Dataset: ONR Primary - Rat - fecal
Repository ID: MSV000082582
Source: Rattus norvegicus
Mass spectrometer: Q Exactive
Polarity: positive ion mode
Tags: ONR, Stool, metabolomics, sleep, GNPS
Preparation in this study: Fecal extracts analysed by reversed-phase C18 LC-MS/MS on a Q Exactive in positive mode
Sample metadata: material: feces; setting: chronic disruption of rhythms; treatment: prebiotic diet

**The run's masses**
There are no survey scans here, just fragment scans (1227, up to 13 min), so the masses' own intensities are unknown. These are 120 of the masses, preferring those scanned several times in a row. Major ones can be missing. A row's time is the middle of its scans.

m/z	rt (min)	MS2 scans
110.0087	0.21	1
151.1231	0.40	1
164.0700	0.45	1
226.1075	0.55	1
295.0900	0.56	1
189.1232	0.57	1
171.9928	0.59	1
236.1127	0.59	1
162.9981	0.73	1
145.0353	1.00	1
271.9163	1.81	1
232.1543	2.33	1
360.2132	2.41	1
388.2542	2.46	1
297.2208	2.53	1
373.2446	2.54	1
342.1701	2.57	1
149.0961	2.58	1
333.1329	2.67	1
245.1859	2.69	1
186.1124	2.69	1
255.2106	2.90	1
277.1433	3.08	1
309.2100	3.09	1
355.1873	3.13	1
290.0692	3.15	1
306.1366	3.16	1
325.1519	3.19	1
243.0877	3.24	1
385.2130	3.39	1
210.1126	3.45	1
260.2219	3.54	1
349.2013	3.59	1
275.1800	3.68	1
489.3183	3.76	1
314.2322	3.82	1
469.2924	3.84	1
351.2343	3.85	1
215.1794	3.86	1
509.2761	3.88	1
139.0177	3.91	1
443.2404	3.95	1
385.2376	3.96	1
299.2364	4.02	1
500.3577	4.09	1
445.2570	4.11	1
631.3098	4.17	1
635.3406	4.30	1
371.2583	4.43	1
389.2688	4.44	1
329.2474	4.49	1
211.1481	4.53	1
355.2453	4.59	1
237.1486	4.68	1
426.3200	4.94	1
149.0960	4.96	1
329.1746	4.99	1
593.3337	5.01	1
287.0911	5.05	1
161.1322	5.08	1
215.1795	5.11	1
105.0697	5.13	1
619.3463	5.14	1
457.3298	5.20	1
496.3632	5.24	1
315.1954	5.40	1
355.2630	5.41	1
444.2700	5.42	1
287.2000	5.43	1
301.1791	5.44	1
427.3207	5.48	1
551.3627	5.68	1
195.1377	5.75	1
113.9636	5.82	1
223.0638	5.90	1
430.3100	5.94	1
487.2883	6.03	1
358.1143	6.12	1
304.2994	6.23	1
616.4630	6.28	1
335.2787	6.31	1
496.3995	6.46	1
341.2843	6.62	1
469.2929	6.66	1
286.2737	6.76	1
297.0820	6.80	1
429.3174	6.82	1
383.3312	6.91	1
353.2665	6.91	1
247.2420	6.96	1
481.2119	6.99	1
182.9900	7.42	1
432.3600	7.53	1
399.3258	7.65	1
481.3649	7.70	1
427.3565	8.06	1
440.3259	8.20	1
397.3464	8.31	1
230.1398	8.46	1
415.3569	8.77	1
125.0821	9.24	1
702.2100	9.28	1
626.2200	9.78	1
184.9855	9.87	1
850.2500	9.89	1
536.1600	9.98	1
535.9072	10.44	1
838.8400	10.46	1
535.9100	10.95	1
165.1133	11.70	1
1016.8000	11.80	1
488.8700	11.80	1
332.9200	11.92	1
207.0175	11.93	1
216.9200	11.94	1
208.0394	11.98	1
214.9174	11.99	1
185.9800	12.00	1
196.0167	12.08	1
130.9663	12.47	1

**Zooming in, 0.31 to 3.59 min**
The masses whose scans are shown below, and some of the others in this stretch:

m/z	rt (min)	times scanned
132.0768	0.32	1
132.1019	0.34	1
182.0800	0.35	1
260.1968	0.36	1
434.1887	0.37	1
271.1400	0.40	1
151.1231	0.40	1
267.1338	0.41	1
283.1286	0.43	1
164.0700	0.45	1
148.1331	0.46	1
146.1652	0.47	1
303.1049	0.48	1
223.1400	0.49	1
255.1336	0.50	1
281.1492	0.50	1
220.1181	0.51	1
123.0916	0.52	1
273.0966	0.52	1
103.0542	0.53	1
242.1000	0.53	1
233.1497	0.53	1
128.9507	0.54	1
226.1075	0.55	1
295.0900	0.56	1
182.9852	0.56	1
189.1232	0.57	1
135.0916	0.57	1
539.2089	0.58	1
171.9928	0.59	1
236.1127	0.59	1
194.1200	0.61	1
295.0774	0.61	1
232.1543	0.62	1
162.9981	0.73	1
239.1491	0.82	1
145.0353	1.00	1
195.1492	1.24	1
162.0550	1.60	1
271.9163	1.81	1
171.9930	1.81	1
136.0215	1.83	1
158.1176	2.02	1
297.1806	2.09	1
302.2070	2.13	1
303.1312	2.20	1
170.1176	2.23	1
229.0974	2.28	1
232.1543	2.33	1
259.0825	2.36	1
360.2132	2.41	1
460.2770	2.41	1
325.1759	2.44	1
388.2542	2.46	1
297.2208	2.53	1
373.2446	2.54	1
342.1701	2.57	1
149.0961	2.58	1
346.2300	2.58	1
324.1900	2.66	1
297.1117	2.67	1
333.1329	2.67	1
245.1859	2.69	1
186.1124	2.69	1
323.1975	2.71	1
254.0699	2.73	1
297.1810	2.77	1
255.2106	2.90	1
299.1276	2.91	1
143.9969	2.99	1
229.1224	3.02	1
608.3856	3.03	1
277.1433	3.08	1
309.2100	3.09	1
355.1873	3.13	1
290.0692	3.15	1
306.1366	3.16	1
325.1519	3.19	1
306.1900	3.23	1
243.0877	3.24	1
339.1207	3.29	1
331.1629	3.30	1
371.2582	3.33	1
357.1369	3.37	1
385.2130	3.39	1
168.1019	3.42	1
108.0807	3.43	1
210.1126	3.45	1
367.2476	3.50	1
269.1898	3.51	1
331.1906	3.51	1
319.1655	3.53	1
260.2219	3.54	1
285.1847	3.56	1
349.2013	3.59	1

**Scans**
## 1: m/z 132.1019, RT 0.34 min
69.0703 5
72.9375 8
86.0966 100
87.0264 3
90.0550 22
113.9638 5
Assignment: Composition C6H14NO2+; not identified further. Possibly formed in the source. Confidence 1.00.
Annotated peaks:
69.0703 C5H9+ (CH5NO2 lost)
86.0966 C5H12N+ (CH2O2 lost)
90.0550 C3H8NO2+ (C3H6 lost)

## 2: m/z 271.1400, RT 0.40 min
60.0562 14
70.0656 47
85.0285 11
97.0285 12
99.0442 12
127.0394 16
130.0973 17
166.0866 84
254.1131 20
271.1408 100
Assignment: Composition C11H19N4O4+; not identified further. Confidence 0.98. Likely class: Carboxylic acids and derivatives.
Annotated peaks:
70.0656 C4H8N+
85.0285 C4H5O2+
97.0285 C5H5O2+
99.0442 C5H7O2+
127.0394 C6H7O3+
130.0973 C5H12N3O+
166.0866 C9H12NO2+
254.1131 C11H16N3O4+ (NH3 lost)
271.1408 precursor

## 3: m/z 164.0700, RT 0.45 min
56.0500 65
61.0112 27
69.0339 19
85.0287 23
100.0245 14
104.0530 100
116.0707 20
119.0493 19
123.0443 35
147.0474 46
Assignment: Tentative composition C9H10NO2+. This scan alone may not settle the call.

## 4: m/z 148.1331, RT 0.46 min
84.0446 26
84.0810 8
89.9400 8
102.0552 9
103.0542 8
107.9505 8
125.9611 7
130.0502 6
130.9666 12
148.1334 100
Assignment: Tentative composition C7H18NO2+.

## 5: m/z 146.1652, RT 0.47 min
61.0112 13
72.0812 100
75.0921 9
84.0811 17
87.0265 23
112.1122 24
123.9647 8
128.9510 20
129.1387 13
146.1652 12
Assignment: Likely spermidine, NCCCCNCCCN (C7H19N3, [M+H]+). Confidence 0.86. Likely class: Organonitrogen compounds.
Annotated peaks:
72.0812 C4H10N+ (C3H10N2 lost)
75.0921 C3H11N2+ (C4H9N lost)
129.1387 C7H17N2+ (NH3 lost)
146.1652 precursor
Possible structures for C7H19N3 [M+H]+ (probability):
spermidine, NCCCCNCCCN (86%)
something else (14%)

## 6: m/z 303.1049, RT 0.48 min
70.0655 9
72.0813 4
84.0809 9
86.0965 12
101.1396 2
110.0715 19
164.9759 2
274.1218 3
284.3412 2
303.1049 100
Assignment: Fragments with one fitting formula: 110.0715 C5H8N3+, 86.0965 C5H12N+, 84.0809 C5H10N+, 72.0813 C4H10N+, 70.0655 C4H8N+. Often a marker: 110.0715 (histidine immonium), 86.0965 (leucine or isoleucine immonium), 84.0809 (lysine or pipecolate immonium); isomers are possible.

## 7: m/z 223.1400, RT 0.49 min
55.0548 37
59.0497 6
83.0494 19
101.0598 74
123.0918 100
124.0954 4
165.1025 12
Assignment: Fragments with one fitting formula: 101.0598 C5H9O2+, 83.0494 C5H7O+. Tentative formulas, best first: C7H19N4O4+, score 0.09.

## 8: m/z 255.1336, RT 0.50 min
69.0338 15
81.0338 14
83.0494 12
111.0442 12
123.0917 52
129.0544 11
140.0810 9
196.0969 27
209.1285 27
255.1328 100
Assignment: Tentatively CC(C)C(NC(=O)CNCc1ccco1)C(=O)O or a related isomer (C12H18N2O4, [M+H]+). Confidence 0.52.
Annotated peaks:
69.0338 C4H5O+
81.0338 C5H5O+
83.0494 C5H7O+
111.0442 C6H7O2+
123.0917 C7H11N2+
129.0544 C6H9O3+
196.0969 C10H14NO3+ (C2H5NO lost)
209.1285 C11H17N2O2+ (CH2O2 lost)
255.1328 precursor
Possible structures for C12H18N2O4 [M+H]+ (probability):
CC(C)C(NC(=O)CNCc1ccco1)C(=O)O (22%)
CC(=O)NCCCC(NCc1ccco1)C(=O)O (in silico) (4%)
something else (74%)

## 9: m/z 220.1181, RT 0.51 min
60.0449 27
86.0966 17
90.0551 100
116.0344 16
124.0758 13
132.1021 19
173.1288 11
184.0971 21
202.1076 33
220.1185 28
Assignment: [M+H]+, C9H17NO5, CC(C)(CO)C(O)C(=O)NCCC(=O)O, pantothenic acid [level 2] Isomers are not excluded.
Annotated peaks:
86.0966 C5H12N+
90.0551 C3H8NO2+
116.0344 C4H6NO3+
124.0758 C7H10NO+
184.0971 C9H14NO3+ (2 H2O lost)
202.1076 C9H16NO4+ (H2O lost)
220.1185 precursor

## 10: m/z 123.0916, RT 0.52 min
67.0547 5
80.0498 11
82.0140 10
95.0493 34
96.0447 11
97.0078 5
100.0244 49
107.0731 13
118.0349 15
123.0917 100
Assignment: Tentative composition C7H11N2+. This scan alone may not settle the call.

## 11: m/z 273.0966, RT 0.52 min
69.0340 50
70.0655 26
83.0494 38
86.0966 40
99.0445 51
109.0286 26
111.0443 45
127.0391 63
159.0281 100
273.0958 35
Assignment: Mass differences fit C6H10O4 to 127.0391, C6H10O5 to 111.0443. Fragments with one fitting formula: 127.0391 C6H7O3+, 111.0443 C6H7O2+, 109.0286 C6H5O2+, 99.0445 C5H7O2+, 86.0966 C5H12N+, 83.0494 C5H7O+, 70.0655 C4H8N+, 69.0340 C4H5O+. Often a marker: 86.0966 (leucine or isoleucine immonium), 70.0655 (proline immonium); isomers are possible.

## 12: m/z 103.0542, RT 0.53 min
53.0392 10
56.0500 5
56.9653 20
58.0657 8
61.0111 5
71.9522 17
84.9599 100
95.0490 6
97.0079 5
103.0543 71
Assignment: Composition C8H7+; not identified further. This scan alone may not settle the call. Much of the strong signal is not assigned to this ion.

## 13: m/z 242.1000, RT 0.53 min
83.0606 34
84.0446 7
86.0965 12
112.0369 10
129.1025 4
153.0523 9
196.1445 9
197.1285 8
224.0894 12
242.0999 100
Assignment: Comes out with scan 9, and the two masses fit one molecule, C9H17NO5, as [M+H]+ there and [M+Na]+ here. Likely pantothenic acid, CC(C)(CO)C(O)C(=O)NCCC(=O)O (C9H17NO5, [M+Na]+).

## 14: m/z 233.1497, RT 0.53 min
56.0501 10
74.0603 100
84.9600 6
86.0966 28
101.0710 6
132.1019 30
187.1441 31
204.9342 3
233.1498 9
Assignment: Likely formula C10H20N2O4 ([M+H]+, ion C10H21N2O4+). Confidence 0.98. Likely class: Carboxylic acids and derivatives.
Annotated peaks:
56.0501 C3H6N+
74.0603 C3H8NO+
86.0966 C5H12N+
101.0710 C4H9N2O+
132.1019 C6H14NO2+
187.1441 C9H19N2O2+ (CH2O2 lost)
233.1498 precursor

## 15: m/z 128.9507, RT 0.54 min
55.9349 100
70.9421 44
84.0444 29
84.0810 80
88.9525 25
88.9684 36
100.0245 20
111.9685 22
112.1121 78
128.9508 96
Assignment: Likely iron adduct ion: FeC2H3NO2+. This scan alone may not settle the call. Confidence 0.95.

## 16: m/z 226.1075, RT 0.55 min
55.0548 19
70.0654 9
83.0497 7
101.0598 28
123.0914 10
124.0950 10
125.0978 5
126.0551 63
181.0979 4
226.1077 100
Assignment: Likely formula C11H15NO4 ([M+H]+, ion C11H16NO4+). Confidence 0.88.
Annotated peaks:
55.0548 C4H7+
70.0654 C4H8N+
83.0497 C5H7O+
101.0598 C5H9O2+
126.0551 C6H8NO2+
226.1077 precursor
Possible structures for C11H15NO4 [M+H]+ (probability):
5-(3-hydroxy-2-methyl-4-oxo-1-pyridinyl)pentanoic acid, Cc1c(O)c(=O)ccn1CCCCC(=O)O (9%)
Cc1cc(O)cc(=O)n1CCCCC(=O)O (in silico) (5%)
something else (86%)

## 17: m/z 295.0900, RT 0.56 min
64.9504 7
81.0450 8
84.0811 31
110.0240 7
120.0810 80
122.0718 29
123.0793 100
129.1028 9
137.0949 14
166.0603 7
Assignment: Fragments with one fitting formula: 129.1028 C6H13N2O+, 110.0240 C5H4NO2+, 84.0811 C5H10N+, 81.0450 C4H5N2+. Often a marker: 84.0811 (lysine or pipecolate immonium); isomers are possible.

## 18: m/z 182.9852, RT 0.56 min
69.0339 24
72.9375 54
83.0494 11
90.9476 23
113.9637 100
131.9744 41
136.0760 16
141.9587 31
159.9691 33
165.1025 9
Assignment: Reads as inorganic or metal-containing ion. Confidence 0.80.

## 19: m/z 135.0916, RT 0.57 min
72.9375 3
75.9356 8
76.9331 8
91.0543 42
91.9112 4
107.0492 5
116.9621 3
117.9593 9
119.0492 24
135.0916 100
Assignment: Composition C8H11N2+; not identified further.

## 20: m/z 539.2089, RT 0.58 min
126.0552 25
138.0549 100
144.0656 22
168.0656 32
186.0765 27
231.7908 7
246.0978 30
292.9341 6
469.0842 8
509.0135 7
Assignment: Likely formula C21H34N2O14 ([M+H]+, ion C21H35N2O14+). Confidence 0.91. Likely class: Organooxygen compounds.
Annotated peaks:
126.0552 C6H8NO2+
138.0549 C7H8NO2+
144.0656 C6H10NO3+
168.0656 C8H10NO3+
186.0765 C8H12NO4+
246.0978 C10H16NO6+
Possible structures for C21H34N2O14 [M+H]+ (probability):
CC(=O)NC1C(OC2C(CO)OC(O)C(NC(C)=O)C2OC(C)C(=O)O)OC(CO)C(O)C1OC(C)=O (in silico) (9%)
CC(=O)NC1C(OC2C(CO)OC(O)C(NC(C)=O)C2OC(C)=O)OC(CO)C(O)C1OC(C)C(=O)O (in silico) (8%)
(DAG)(NAM)-None, CC(=O)NC1C(OC2C(CO)OC(O)C(NC(C)=O)C2OC(C)C(=O)O)OC(COC(C)=O)C(O)C1O (3%)
something else (80%)

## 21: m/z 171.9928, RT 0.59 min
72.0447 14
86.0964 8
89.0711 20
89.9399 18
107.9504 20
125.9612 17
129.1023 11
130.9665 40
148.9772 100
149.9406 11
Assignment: Reads as inorganic or metal-containing ion. Confidence 0.80.

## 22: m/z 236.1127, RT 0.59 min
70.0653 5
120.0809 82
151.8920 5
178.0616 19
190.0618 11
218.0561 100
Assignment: Tentative composition C9H18NO6+. This scan alone may not settle the call.

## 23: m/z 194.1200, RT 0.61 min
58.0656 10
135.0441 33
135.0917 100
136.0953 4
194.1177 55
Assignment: Likely formula C11H15NO2 ([M+H]+, ion C11H16NO2+).

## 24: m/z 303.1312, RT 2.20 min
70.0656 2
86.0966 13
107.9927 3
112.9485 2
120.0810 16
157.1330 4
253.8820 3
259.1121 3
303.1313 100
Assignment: Tyrosyl-Valine, CC(C)C(NC(=O)C(N)Cc1ccc(O)cc1)C(=O)O or a close isomer (C14H20N2O4, [M+Na]+). Confidence 0.90. Likely class: Carboxylic acids and derivatives. This ion alone may not settle the call.
Annotated peaks:
70.0656 C4H8N+
86.0966 C5H12N+
120.0810 C8H10N+
157.1330 C8H17N2O+
303.1313 precursor

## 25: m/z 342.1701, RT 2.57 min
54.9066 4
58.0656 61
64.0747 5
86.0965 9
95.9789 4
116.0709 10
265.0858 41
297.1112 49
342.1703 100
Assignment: Composition C20H24NO4+; not identified further. Confidence 1.00. Likely class: Aporphines.
Annotated peaks:
58.0656 C3H8N+
86.0965 C5H12N+
116.0709 C5H10NO2+
265.0858 C17H13O3+
297.1112 C18H17O4+ (C2H7N lost)
342.1703 precursor

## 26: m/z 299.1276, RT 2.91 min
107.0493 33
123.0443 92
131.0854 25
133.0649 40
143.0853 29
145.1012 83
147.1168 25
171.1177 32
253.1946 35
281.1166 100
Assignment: Composition C18H19O4+; not identified further. Confidence 0.97.
Annotated peaks:
107.0493 C7H7O+
123.0443 C7H7O2+
131.0854 C10H11+
133.0649 C9H9O+
143.0853 C11H11+
145.1012 C11H13+
147.1168 C11H15+
171.1177 C13H15+
281.1166 C18H17O3+ (H2O lost)

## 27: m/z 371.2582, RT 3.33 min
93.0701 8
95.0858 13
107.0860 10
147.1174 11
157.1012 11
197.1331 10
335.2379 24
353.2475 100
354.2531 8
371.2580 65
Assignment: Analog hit: 12-Ketolithocholic acid | CC(CCC(=O)O)C1CCC2C3CCC4CC(O)CCC4(C)C3CC(=O)C12C | [M+H-H2O]+ | delta -2.0157 | -H2. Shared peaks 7, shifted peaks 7. Ion formula C24H35O3+. Treat the relationship as a lead only.
Annotated peaks:
93.0701 C7H9+
95.0858 C7H11+
107.0860 C8H11+
147.1174 C11H15+
157.1012 C12H13+
197.1331 C15H17+
335.2379 C24H31O+ (2 H2O lost)
353.2475 C24H33O2+ (H2O lost)
371.2580 precursor

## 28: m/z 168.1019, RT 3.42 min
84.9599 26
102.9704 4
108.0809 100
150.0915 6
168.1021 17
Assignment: Likely formula C9H13NO2 ([M+H]+, ion C9H14NO2+). Confidence 0.99.
Annotated peaks:
108.0809 C7H10N+ (C2H4O2 lost)
150.0915 C9H12NO+ (H2O lost)
168.1021 precursor

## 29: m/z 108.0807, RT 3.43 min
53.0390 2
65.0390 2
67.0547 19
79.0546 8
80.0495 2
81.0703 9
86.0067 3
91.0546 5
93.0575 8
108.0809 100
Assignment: Composition C7H10N+; not identified further. Confidence 1.00.
Annotated peaks:
53.0390 C4H5+ (C3H5N lost)
65.0390 C5H5+ (C2H5N lost)
67.0547 C5H7+ (C2H3N lost)
79.0546 C6H7+ (CH3N lost)
80.0495 C5H6N+ (C2H4 lost)
81.0703 C6H9+ (HCN lost)
91.0546 C7H7+ (NH3 lost)
93.0575 C6H7N+•
108.0809 precursor

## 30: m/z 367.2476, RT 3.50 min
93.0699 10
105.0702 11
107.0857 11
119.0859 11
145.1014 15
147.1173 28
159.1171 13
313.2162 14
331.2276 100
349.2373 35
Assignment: Likely formula C21H34O5 ([M+H]+, ion C21H35O5+). Confidence 0.77.
Annotated peaks:
93.0699 C7H9+
105.0702 C8H9+
107.0857 C8H11+
119.0859 C9H11+
145.1014 C11H13+
147.1173 C11H15+
159.1171 C12H15+
313.2162 C21H29O2+ (3 H2O lost)
331.2276 C21H31O3+ (2 H2O lost)
349.2373 C21H33O4+ (H2O lost)
Possible structures for C21H34O5 [M+H]+ (probability):
Cortolone, CC12CCC(O)CC1CCC1C2C(=O)CC2(C)C1CCC2(O)C(O)CO (32%)
15(R)-15-methyl Prostaglandin D2, CCCCCC(C)(O)C=CC1C(=O)CC(O)C1CC=CCCCC(=O)O (5%)
something else (63%)

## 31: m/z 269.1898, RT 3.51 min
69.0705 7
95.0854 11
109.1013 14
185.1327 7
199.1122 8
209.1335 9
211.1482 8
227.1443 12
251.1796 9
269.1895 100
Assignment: Composition C19H25O+; not identified further. Confidence 0.99.
Annotated peaks:
69.0705 C5H9+
95.0854 C7H11+
109.1013 C8H13+
185.1327 C14H17+ (C5H8O lost)
199.1122 C14H15O+ (C5H10 lost)
209.1335 C16H17+ (C3H8O lost)
211.1482 C16H19+ (C3H6O lost)
227.1443 C16H19O+ (C3H6 lost)
251.1796 C19H23+ (H2O lost)
269.1895 precursor

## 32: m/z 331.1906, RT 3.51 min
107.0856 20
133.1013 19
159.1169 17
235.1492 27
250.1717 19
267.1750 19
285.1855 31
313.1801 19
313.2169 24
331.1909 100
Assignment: Composition C20H27O4+; not identified further. Confidence 1.00.
Annotated peaks:
107.0856 C8H11+
133.1013 C10H13+
159.1169 C12H15+
235.1492 C18H19+
250.1717 C19H22+•
267.1750 C19H23O+ (CH2O2 + H2O lost)
285.1855 C19H25O2+ (CH2O2 lost)
313.1801 C20H25O3+ (H2O lost)
331.1909 precursor

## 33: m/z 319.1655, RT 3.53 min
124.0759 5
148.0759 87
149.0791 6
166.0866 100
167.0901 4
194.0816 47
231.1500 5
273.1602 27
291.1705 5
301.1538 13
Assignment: Likely formula C17H22N2O4 ([M+H]+, ion C17H23N2O4+). Confidence 0.96.
Annotated peaks:
124.0759 C7H10NO+
148.0759 C9H10NO+
166.0866 C9H12NO2+
194.0816 C10H12NO3+
231.1500 C14H19N2O+ (C3H4O3 lost)
273.1602 C16H21N2O2+ (CH2O2 lost)
291.1705 C16H23N2O3+ (CO lost)
301.1538 C17H21N2O3+ (H2O lost)

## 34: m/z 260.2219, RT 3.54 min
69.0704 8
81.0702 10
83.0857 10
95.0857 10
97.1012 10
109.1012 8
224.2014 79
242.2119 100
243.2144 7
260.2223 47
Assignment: Likely formula C14H29NO3 ([M+H]+, ion C14H30NO3+). Confidence 0.99. Likely class: Fatty Acyls.
Annotated peaks:
69.0704 C5H9+
81.0702 C6H9+
83.0857 C6H11+
95.0857 C7H11+
97.1012 C7H13+
109.1012 C8H13+
224.2014 C14H26NO+ (2 H2O lost)
242.2119 C14H28NO2+ (H2O lost)
260.2223 precursor

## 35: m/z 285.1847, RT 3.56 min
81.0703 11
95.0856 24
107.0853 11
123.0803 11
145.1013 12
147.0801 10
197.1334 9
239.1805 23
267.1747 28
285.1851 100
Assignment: Composition C19H25O2+; not identified further. Confidence 0.99.
Annotated peaks:
81.0703 C6H9+
95.0856 C7H11+
107.0853 C8H11+
123.0803 C8H11O+
145.1013 C11H13+
147.0801 C10H11O+
197.1334 C15H17+ (C4H8O2 lost)
239.1805 C18H23+ (CH2O2 lost)
267.1747 C19H23O+ (H2O lost)
285.1851 precursor

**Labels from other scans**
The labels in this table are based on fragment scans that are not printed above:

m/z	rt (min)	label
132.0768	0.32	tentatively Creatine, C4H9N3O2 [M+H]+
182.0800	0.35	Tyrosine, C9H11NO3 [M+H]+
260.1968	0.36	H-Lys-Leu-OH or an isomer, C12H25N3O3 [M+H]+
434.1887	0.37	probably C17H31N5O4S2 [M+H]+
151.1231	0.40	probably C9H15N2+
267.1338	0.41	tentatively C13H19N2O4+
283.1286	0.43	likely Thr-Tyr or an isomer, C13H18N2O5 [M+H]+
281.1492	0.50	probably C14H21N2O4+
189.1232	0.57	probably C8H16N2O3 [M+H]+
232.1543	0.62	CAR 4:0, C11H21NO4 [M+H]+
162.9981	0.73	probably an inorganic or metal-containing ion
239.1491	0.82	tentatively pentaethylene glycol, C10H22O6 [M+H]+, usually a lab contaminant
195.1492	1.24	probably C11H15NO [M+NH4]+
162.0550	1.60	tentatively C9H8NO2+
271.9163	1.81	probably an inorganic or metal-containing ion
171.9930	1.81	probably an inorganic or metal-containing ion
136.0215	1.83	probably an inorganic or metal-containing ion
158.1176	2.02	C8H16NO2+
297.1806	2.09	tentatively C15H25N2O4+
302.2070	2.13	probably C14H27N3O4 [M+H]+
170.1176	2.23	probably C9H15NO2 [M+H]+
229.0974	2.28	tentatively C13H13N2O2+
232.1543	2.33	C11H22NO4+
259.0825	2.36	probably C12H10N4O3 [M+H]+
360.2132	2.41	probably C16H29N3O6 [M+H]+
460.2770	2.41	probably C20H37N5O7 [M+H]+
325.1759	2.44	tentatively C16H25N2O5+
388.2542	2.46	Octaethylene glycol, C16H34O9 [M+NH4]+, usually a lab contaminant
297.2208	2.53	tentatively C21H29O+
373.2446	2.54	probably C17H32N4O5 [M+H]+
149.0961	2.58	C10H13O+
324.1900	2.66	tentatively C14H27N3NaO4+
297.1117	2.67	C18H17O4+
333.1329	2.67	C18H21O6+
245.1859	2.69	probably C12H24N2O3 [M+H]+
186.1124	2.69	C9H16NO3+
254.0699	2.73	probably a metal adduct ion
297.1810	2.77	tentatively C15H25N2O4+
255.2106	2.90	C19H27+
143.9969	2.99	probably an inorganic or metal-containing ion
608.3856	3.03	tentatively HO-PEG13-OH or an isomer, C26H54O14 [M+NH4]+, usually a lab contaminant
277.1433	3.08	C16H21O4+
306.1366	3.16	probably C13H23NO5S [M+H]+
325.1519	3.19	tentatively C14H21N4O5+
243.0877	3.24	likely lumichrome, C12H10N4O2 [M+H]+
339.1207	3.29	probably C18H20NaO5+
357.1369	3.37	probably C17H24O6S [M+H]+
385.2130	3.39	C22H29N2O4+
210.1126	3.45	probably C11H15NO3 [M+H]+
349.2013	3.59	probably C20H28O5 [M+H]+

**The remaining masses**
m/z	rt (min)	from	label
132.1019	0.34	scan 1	C6H14NO2+
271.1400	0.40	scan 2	C11H19N4O4+
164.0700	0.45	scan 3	tentatively C9H10NO2+
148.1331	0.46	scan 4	tentatively C7H18NO2+
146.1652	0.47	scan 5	likely spermidine, C7H19N3 [M+H]+
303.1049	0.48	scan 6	unknown
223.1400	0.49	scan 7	unknown
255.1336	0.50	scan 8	tentatively CC(C)C(NC(=O)CNCc1ccco1)C(=O)O or an isomer, C12H18N2O4 [M+H]+
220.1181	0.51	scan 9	putatively pantothenic acid, C9H17NO5 [M+H]+
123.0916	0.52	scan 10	tentatively C7H11N2+
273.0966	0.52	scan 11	unknown
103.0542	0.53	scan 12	probably C8H7+ (the spectrum may be mixed)
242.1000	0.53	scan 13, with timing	probably [M+Na]+ of the molecule that gives 220.1181 (putatively pantothenic acid)
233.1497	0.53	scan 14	probably C10H20N2O4 [M+H]+
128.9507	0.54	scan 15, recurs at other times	probably an iron adduct ion (perhaps background, or a peak's tail)
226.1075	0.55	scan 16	probably C11H15NO4 [M+H]+
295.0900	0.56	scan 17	unknown
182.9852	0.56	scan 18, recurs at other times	probably an inorganic or metal-containing ion (perhaps background, or a peak's tail)
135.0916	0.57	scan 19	probably C8H11N2+
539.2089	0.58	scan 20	probably C21H34N2O14 [M+H]+
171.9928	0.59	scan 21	probably an inorganic or metal-containing ion
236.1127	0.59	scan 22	tentatively C9H18NO6+
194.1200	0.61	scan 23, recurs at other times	probably C11H15NO2 [M+H]+ (perhaps background, or a peak's tail)
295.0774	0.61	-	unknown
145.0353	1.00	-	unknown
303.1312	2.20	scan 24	likely Tyrosyl-Valine or an isomer, C14H20N2O4 [M+Na]+
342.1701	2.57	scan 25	C20H24NO4+
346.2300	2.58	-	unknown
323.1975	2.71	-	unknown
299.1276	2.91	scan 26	C18H19O4+
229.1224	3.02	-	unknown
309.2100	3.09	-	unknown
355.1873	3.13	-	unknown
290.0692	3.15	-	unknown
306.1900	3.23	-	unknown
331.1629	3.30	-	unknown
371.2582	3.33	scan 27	C24H35O3+
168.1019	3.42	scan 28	probably C9H13NO2 [M+H]+
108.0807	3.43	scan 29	C7H10N+
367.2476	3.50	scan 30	probably C21H34O5 [M+H]+
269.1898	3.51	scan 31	C19H25O+
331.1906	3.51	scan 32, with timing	probably [M+H-H2O]+ of the molecule that gives 349.2013 (C20H28O5)
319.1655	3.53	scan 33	probably C17H22N2O4 [M+H]+
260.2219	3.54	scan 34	probably C14H29NO3 [M+H]+
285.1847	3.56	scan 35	C19H25O2+

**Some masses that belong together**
- At 0.51 min, 2 masses probably come from one molecule, putatively pantothenic acid (C9H17NO5): 220.1181 [M+H]+ and 242.1000 [M+Na]+.
- At 3.59 min, 2 masses probably come from one molecule, C20H28O5: 349.2013 [M+H]+ and 331.1906 [M+H-H2O]+.